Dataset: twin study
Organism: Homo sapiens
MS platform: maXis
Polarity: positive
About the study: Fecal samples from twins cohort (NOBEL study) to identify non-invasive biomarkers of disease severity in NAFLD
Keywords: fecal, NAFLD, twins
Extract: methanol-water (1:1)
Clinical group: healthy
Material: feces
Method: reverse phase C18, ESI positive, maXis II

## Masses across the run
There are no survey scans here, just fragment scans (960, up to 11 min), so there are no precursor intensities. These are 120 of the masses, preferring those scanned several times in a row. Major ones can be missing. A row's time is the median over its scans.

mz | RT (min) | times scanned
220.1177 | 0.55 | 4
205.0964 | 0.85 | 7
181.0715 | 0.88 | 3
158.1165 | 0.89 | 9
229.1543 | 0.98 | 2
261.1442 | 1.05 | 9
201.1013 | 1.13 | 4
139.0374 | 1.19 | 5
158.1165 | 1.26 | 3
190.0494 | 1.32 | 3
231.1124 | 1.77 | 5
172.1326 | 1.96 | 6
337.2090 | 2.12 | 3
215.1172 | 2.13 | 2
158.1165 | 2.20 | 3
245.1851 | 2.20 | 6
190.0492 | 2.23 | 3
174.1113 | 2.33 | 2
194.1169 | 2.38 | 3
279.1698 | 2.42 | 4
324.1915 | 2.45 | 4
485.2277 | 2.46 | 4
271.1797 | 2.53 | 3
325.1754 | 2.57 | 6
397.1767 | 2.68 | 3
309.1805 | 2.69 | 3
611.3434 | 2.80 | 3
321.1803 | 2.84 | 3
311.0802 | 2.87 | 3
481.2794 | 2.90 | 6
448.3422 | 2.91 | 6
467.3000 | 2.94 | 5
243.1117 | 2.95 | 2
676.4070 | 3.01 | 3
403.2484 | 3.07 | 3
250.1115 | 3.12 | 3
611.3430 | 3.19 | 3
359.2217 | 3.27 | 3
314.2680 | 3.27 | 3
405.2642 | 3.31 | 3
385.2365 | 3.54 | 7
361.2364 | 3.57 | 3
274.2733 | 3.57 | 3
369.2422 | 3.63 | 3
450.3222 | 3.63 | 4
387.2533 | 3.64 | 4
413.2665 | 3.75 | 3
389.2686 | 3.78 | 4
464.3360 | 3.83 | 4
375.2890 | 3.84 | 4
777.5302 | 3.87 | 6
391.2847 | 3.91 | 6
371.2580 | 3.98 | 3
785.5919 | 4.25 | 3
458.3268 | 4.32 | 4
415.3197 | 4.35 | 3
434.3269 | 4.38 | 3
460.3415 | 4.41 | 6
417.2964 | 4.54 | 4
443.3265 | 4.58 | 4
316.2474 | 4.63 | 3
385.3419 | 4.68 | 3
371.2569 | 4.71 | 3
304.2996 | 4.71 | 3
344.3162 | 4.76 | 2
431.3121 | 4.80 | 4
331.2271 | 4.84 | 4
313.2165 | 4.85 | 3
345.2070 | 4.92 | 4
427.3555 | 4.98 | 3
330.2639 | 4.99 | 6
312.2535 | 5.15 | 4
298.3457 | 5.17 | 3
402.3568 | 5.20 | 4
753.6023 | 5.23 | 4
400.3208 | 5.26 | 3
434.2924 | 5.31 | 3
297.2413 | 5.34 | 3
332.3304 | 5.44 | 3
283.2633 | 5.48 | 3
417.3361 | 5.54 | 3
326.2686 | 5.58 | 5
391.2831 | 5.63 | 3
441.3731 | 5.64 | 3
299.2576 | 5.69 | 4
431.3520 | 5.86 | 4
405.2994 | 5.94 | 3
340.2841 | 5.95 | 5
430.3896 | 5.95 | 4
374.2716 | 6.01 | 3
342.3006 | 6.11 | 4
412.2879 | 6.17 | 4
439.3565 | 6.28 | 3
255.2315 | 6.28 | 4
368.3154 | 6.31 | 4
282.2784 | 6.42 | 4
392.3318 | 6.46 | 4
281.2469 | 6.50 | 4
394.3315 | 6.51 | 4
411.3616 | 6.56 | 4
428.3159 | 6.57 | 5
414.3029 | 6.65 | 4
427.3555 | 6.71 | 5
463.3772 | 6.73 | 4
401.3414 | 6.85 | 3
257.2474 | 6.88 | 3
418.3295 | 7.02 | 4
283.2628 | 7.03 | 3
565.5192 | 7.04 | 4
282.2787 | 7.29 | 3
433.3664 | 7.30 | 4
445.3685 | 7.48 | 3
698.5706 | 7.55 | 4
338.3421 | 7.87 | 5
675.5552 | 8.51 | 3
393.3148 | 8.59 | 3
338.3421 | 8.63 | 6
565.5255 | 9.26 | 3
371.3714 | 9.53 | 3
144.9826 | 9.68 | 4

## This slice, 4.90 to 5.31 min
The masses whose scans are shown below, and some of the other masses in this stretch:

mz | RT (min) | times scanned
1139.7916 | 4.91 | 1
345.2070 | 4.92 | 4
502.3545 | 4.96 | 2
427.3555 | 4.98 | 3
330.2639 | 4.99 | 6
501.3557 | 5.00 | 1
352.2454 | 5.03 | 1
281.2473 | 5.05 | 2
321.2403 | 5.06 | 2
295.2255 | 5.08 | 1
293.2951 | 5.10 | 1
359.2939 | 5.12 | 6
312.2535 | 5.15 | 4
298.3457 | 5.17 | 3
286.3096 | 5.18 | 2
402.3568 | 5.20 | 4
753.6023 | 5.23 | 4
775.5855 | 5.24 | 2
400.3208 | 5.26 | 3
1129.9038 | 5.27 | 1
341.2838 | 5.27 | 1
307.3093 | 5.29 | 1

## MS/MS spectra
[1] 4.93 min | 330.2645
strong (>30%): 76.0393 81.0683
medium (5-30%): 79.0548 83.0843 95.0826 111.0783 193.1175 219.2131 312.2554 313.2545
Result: Composition C18H36NO4+; not identified further.

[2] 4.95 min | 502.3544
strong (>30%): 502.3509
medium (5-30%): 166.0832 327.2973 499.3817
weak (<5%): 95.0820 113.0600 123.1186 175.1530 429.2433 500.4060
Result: Fragments with one fitting formula: 113.0600 C6H9O2+.

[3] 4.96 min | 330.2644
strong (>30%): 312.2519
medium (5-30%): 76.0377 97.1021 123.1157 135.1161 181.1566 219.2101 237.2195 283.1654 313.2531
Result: Ion C18H36NO4+, likely [M+H]+ of C18H35NO4; structure open.
Fragment ions:
  m/z 123.1157 C9H15+
  m/z 135.1161 C10H15+
  m/z 181.1566 C12H21O+ (C6H15NO3 lost)
  m/z 219.2101 C16H27+
  m/z 237.2195 C16H29O+ (C2H7NO3 lost)
  m/z 312.2519 C18H34NO3+ (H2O lost)
Structure candidates for C18H35NO4 [M+H]+, most likely first:
  3-hydroxyhexadecanoyl glycine, CCCCCCCCCCCCCC(O)CC(=O)NCC(=O)O: 0.21
  other: 0.79

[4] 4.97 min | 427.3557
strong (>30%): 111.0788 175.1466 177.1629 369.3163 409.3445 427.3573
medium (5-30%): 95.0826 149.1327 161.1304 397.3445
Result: Ion formula probably C29H47O2+.
Fragment ions:
  m/z 111.0788 C7H11O+
  m/z 161.1304 C12H17+
  m/z 175.1466 C13H19+
  m/z 177.1629 C13H21+
  m/z 397.3445 C28H45O+ (CH2O lost)
  m/z 409.3445 C29H45O+ (H2O lost)
  m/z 427.3573 precursor

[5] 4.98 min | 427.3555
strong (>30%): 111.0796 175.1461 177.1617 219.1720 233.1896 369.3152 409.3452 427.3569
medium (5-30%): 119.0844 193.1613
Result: Composition C29H47O2+; not identified further.
Fragment ions:
  m/z 111.0796 C7H11O+
  m/z 119.0844 C9H11+
  m/z 175.1461 C13H19+
  m/z 177.1617 C13H21+
  m/z 219.1720 C15H23O+
  m/z 233.1896 C16H25O+ (C13H22O lost)
  m/z 369.3152 C26H41O+ (C3H6O lost)
  m/z 409.3452 C29H45O+ (H2O lost)
  m/z 427.3569 precursor

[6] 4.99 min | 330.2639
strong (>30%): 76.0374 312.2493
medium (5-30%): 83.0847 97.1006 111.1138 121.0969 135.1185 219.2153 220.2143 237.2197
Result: Composition C18H36NO4+; not identified further. This scan alone may not settle the call. Some main peaks are unassigned, so the spectrum may be mixed.

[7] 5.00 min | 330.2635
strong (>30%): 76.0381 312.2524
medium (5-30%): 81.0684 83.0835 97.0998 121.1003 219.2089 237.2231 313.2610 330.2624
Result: Putatively 3-hydroxyhexadecanoyl glycine (C18H35NO4, [M+H]+): CCCCCCCCCCCCCC(O)CC(=O)NCC(=O)O The spectrum does not place double bonds or branches. Class: Organic acids and derivatives > Carboxylic acids and derivatives.
Fragment ions:
  m/z 76.0381 C2H6NO2+
  m/z 81.0684 C6H9+
  m/z 97.0998 C7H13+
  m/z 121.1003 C9H13+
  m/z 219.2089 C16H27+
  m/z 312.2524 C18H34NO3+ (H2O lost)
  m/z 330.2624 precursor

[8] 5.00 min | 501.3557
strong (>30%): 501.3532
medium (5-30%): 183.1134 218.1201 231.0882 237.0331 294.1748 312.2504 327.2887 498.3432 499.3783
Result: Composition C29H50NaO5+; not identified further. This ion alone may not settle the call.

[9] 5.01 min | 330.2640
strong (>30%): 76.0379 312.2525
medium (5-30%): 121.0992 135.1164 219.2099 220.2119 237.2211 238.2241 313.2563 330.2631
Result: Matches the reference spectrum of 3-hydroxyhexadecanoyl glycine. Formula C18H35NO4, ion [M+H]+, structure CCCCCCCCCCCCCC(O)CC(=O)NCC(=O)O. Branching and double-bond position are not determined by this spectrum. Class: Carboxylic acids and derivatives.
Fragment ions:
  m/z 76.0379 C2H6NO2+
  m/z 135.1164 C10H15+
  m/z 219.2099 C16H27+
  m/z 237.2211 C16H29O+ (C2H7NO3 lost)
  m/z 312.2525 C18H34NO3+ (H2O lost)
  m/z 330.2631 precursor

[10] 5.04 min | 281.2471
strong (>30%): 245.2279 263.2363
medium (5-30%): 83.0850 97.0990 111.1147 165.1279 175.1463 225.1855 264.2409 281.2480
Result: Composition C18H33O2+; not identified further. This scan alone may not settle the call.

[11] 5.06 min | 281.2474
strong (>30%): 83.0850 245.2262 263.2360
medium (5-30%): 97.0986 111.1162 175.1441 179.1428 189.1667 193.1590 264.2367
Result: Ion C18H33O2+, likely [M+H]+ of C18H32O2; structure open. Likely class: Fatty Acyls.
Fragment ions:
  m/z 83.0850 C6H11+ (C12H22O2 lost)
  m/z 111.1162 C8H15+ (C10H18O2 lost)
  m/z 179.1428 C12H19O+ (C6H14O lost)
  m/z 245.2262 C18H29+ (2 H2O lost)
  m/z 263.2360 C18H31O+ (H2O lost)

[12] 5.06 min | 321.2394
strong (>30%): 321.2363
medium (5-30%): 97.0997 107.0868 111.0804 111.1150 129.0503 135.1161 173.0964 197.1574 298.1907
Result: Ion formula probably C18H34NaO3+. This scan alone may not settle the call.

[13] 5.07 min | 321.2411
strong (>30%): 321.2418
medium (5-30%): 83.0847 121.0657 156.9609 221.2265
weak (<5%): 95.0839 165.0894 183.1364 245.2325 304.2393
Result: Ion formula probably C20H33O3+.

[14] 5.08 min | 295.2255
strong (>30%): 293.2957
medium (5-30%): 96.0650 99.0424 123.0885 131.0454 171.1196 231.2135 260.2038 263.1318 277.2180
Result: Composition C18H31O3+; not identified further. This scan alone may not settle the call. Some main peaks are unassigned, so the spectrum may be mixed.

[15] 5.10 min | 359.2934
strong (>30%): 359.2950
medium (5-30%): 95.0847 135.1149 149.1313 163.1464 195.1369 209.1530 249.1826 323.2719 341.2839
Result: Mass differences fit 2 H2O to 323.2719. Formula candidates: C24H39O2+, score 0.92. Assuming C24H39O2+: assigned ions: 341.2839 C24H37O+, 323.2719 C24H35+, 249.1826 C16H25O2+, 209.1530 C13H21O2+, 195.1369 C12H19O2+, 163.1464 C12H19+, 149.1313 C11H17+, 95.0847 C7H11+.

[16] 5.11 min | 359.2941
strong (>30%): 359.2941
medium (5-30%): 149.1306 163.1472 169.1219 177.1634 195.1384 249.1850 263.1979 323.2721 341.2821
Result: [M+H-H2O]+ of C24H40O3; best candidate, uncertain: Lithocholic acid, CC(CCC(=O)O)C1CCC2C3CCC4CC(O)CCC4(C)C3CCC12C. Likely class: Steroids and steroid derivatives.
Fragment ions:
  m/z 149.1306 C11H17+
  m/z 163.1472 C12H19+ (C12H20O2 lost)
  m/z 169.1219 C10H17O2+ (C14H22 lost)
  m/z 177.1634 C13H21+ (C11H18O2 lost)
  m/z 263.1979 C17H27O2+ (C7H12 lost)
  m/z 323.2721 C24H35+ (2 H2O lost)
  m/z 341.2821 C24H37O+ (H2O lost)
  m/z 359.2941 precursor
Structure candidates for C24H40O3 [M+H-H2O]+, most likely first:
  Lithocholic acid, CC(CCC(=O)O)C1CCC2C3CCC4CC(O)CCC4(C)C3CCC12C: 0.51
  CC(CCC(=O)O)C1CCC2C3CCC4(O)CCCCC4(C)C3CCC12C: 0.04
  CC(CCC(=O)O)C1CCC2C3CCC4CCCC(O)C4(C)C3CCC12C: 0.04
  other: 0.41

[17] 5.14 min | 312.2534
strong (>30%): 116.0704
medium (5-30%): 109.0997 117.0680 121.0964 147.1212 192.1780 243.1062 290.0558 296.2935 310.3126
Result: Ion C18H34NO3+, likely [M+H]+ of C18H33NO3; structure open. Likely class: Carboxylic acids and derivatives.
Fragment ions:
  m/z 109.0997 C8H13+
  m/z 116.0704 C5H10NO2+ (C13H24O lost)
Structure candidates for C18H33NO3 [M+H]+, most likely first:
  1-tridecanoylpyrrolidine-2-carboxylic acid, CCCCCCCCCCCCC(=O)N1CCCC1C(=O)O (in silico): 0.08
  other: 0.92

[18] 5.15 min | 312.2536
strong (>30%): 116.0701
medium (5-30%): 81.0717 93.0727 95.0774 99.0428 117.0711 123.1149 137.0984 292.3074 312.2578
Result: Composition C18H34NO3+; not identified further.
Fragment ions:
  m/z 99.0428 C5H7O2+
  m/z 116.0701 C5H10NO2+ (C13H24O lost)

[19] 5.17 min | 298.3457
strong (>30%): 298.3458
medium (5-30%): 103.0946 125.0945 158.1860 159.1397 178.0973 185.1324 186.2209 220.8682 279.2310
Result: Ion formula probably C20H44N+.

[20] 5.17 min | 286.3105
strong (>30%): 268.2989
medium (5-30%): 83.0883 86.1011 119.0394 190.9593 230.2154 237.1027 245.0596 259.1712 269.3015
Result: Ion C18H40NO+, likely [M+H]+ of C18H39NO; structure open. This scan alone may not settle the call.
Fragment ions:
  m/z 268.2989 C18H38N+ (H2O lost)

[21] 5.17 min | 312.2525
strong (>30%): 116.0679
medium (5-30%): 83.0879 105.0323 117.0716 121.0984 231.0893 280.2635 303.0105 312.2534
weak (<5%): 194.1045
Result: Ion formula probably C18H34NO3+. Some main peaks are unassigned, so the spectrum may be mixed.

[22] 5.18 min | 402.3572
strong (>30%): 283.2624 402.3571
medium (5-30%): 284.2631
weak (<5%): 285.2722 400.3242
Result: Tentatively 2-hexadecanoyloxyethyl-bis(2-hydroxyethyl)-methylazanium, CCCCCCCCCCCCCCCC(=O)OCC[N+](C)(CCO)CCO or a related isomer (C23H48NO4, [M]+).
Fragment ions:
  m/z 283.2624 C18H35O2+ (C5H13NO2 lost)
  m/z 402.3571 precursor

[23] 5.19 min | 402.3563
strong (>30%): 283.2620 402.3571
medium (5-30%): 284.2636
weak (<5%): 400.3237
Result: [M]+ of C23H48NO4; probably 2-hexadecanoyloxyethyl-bis(2-hydroxyethyl)-methylazanium, CCCCCCCCCCCCCCCC(=O)OCC[N+](C)(CCO)CCO or a near isomer.
Fragment ions:
  m/z 283.2620 C18H35O2+ (C5H13NO2 lost)
  m/z 402.3571 precursor

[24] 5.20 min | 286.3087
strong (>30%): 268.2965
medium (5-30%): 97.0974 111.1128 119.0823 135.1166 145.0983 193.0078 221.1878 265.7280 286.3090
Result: Ion C18H40NO+, likely [M+H]+ of C18H39NO; structure open. This scan alone may not settle the call.
Fragment ions:
  m/z 268.2965 C18H38N+ (H2O lost)
  m/z 286.3090 precursor

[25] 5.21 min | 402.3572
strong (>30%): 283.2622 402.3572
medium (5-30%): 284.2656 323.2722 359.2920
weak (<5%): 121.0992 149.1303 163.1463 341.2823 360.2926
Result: Tentatively 2-hexadecanoyloxyethyl-bis(2-hydroxyethyl)-methylazanium, CCCCCCCCCCCCCCCC(=O)OCC[N+](C)(CCO)CCO or a related isomer (C23H48NO4, [M]+).
Fragment ions:
  m/z 163.1463 C12H19+
  m/z 283.2622 C18H35O2+ (C5H13NO2 lost)
  m/z 402.3572 precursor

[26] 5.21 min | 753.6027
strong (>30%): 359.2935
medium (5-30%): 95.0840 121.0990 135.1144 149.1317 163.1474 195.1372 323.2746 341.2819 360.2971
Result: Composition C48H81O6+; not identified further. Likely class: Steroids and steroid derivatives.
Fragment ions:
  m/z 95.0840 C7H11+
  m/z 149.1317 C11H17+
  m/z 163.1474 C12H19+
  m/z 195.1372 C12H19O2+
  m/z 341.2819 C24H37O+
  m/z 359.2935 C24H39O2+

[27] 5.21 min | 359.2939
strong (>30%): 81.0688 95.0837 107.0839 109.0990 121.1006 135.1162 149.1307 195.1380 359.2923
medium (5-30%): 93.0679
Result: [M+H-H2O]+ of C24H40O3; best candidate, uncertain: Lithocholic acid, CC(CCC(=O)O)C1CCC2C3CCC4CC(O)CCC4(C)C3CCC12C. Likely class: Steroids and steroid derivatives.
Fragment ions:
  m/z 81.0688 C6H9+
  m/z 107.0839 C8H11+
  m/z 121.1006 C9H13+
  m/z 135.1162 C10H15+
  m/z 149.1307 C11H17+
  m/z 195.1380 C12H19O2+ (C12H20 lost)
  m/z 359.2923 precursor
Structure candidates for C24H40O3 [M+H-H2O]+, most likely first:
  Lithocholic acid, CC(CCC(=O)O)C1CCC2C3CCC4CC(O)CCC4(C)C3CCC12C: 0.58
  CC(CCC(=O)O)C1CCC2C3CCC4CCCC(O)C4(C)C3CCC12C: 0.04
  7alpha-Hydroxy-5beta-cholan-24-oic Acid, CC(CCC(=O)O)C1CCC2C3C(O)CC4CCCCC4(C)C3CCC12C: 0.03
  other: 0.35

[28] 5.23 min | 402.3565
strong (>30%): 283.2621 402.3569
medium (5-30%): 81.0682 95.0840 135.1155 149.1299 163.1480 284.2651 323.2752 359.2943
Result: Tentatively 2-hexadecanoyloxyethyl-bis(2-hydroxyethyl)-methylazanium, CCCCCCCCCCCCCCCC(=O)OCC[N+](C)(CCO)CCO or a related isomer (C23H48NO4, [M]+). This scan alone may not settle the call.
Fragment ions:
  m/z 95.0840 C7H11+
  m/z 135.1155 C10H15+
  m/z 163.1480 C12H19+
  m/z 283.2621 C18H35O2+ (C5H13NO2 lost)
  m/z 402.3569 precursor

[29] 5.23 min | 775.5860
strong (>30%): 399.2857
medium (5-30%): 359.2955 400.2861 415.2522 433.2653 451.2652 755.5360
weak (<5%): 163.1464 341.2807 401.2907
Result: Composition C48H80NaO6+; not identified further. This scan alone may not settle the call.
Fragment ions:
  m/z 163.1464 C12H19+

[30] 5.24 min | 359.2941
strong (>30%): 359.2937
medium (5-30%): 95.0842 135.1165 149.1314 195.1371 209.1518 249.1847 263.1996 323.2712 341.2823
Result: Composition C24H39O2+; not identified further. Likely class: Steroids and steroid derivatives.
Fragment ions:
  m/z 95.0842 C7H11+
  m/z 135.1165 C10H15+
  m/z 149.1314 C11H17+
  m/z 195.1371 C12H19O2+ (C12H20 lost)
  m/z 209.1518 C13H21O2+ (C11H18 lost)
  m/z 249.1847 C16H25O2+ (C8H14 lost)
  m/z 263.1996 C17H27O2+ (C7H12 lost)
  m/z 323.2712 C24H35+ (2 H2O lost)
  m/z 341.2823 C24H37O+ (H2O lost)
  m/z 359.2937 precursor

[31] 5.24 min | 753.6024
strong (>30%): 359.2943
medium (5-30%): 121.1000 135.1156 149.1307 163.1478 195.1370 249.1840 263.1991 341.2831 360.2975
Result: Composition C48H81O6+; not identified further. Likely class: Steroids and steroid derivatives.
Fragment ions:
  m/z 121.1000 C9H13+
  m/z 135.1156 C10H15+
  m/z 149.1307 C11H17+
  m/z 163.1478 C12H19+
  m/z 195.1370 C12H19O2+
  m/z 249.1840 C16H25O2+
  m/z 263.1991 C17H27O2+
  m/z 341.2831 C24H37O+
  m/z 359.2943 C24H39O2+

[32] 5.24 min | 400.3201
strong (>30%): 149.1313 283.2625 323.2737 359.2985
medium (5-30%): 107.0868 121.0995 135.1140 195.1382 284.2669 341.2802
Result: Composition C26H42NO2+; not identified further. This scan alone may not settle the call.

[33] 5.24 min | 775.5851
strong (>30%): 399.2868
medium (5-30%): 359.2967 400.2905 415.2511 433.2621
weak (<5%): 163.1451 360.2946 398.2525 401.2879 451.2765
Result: Composition C48H80NaO6+; not identified further. Likely class: Steroids and steroid derivatives.
Fragment ions:
  m/z 401.2879 C22H41O6+

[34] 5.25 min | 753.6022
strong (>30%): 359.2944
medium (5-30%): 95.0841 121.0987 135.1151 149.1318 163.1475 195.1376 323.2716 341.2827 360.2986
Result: Composition C48H81O6+; not identified further. Likely class: Steroids and steroid derivatives.
Fragment ions:
  m/z 95.0841 C7H11+
  m/z 135.1151 C10H15+
  m/z 149.1318 C11H17+
  m/z 163.1475 C12H19+
  m/z 195.1376 C12H19O2+
  m/z 323.2716 C24H35+
  m/z 341.2827 C24H37O+
  m/z 359.2944 C24H39O2+

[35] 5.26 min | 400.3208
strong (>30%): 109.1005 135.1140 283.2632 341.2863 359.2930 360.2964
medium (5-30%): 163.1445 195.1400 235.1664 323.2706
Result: Composition C26H42NO2+; not identified further. This scan alone may not settle the call.
Fragment ions:
  m/z 109.1005 C8H13+
  m/z 235.1664 C15H23O2+ (C11H19N lost)
  m/z 283.2632 C18H35O2+ (C8H7N lost)
  m/z 323.2706 C24H35+ (C2H7NO2 lost)
  m/z 359.2930 C24H39O2+ (C2H3N lost)

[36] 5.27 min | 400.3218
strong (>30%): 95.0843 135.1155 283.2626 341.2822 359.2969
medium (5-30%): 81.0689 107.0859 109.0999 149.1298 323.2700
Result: Composition C26H42NO2+; not identified further. Likely class: Steroids and steroid derivatives.
Fragment ions:
  m/z 81.0689 C6H9+
  m/z 95.0843 C7H11+
  m/z 109.0999 C8H13+
  m/z 135.1155 C10H15+
  m/z 283.2626 C18H35O2+ (C8H7N lost)
  m/z 323.2700 C24H35+ (C2H7NO2 lost)
  m/z 341.2822 C24H37O+ (C2H5NO lost)

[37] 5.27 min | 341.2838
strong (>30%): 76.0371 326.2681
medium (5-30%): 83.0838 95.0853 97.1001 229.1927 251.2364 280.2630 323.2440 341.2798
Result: Composition C24H37O+; not identified further. This scan alone may not settle the call. Some main peaks are unassigned, so the spectrum may be mixed.

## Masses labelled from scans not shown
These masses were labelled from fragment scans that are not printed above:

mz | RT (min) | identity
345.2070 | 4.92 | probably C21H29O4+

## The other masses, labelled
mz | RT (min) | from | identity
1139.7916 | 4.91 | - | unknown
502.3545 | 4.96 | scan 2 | unknown
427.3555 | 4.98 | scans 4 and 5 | tentatively C29H47O2+
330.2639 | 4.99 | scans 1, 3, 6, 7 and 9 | putatively 3-hydroxyhexadecanoyl glycine or an isomer, C18H35NO4 [M+H]+
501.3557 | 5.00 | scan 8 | probably C29H50NaO5+
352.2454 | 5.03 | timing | probably [M+Na]+ of the molecule that gives 330.2639 (putatively 3-hydroxyhexadecanoyl glycine or an isomer)
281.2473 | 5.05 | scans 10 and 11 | probably C18H32O2 [M+H]+
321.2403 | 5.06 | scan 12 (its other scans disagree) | tentatively C18H34NaO3+
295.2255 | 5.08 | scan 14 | probably C18H31O3+ (the spectrum may be mixed)
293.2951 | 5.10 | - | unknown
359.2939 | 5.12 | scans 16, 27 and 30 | tentatively Lithocholic acid, C24H40O3 [M+H-H2O]+
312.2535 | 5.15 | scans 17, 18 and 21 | probably C18H33NO3 [M+H]+
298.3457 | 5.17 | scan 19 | tentatively C20H44N+
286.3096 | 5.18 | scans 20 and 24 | probably C18H39NO [M+H]+
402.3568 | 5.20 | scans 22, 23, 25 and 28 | likely 2-hexadecanoyloxyethyl-bis(2-hydroxyethyl)-methylazanium or an isomer, C23H48NO4 [M]+, usually a lab contaminant
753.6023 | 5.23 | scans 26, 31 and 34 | C48H81O6+
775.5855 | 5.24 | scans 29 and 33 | probably C48H80NaO6+
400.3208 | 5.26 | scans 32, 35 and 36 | probably C26H42NO2+
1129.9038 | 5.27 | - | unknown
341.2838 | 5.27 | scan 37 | probably C24H37O+ (the spectrum may be mixed)
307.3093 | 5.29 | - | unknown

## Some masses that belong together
- At 4.99 min, 2 masses probably come from one molecule, putatively 3-hydroxyhexadecanoyl glycine or an isomer (C18H35NO4): 330.2639 [M+H]+ and 352.2454 [M+Na]+.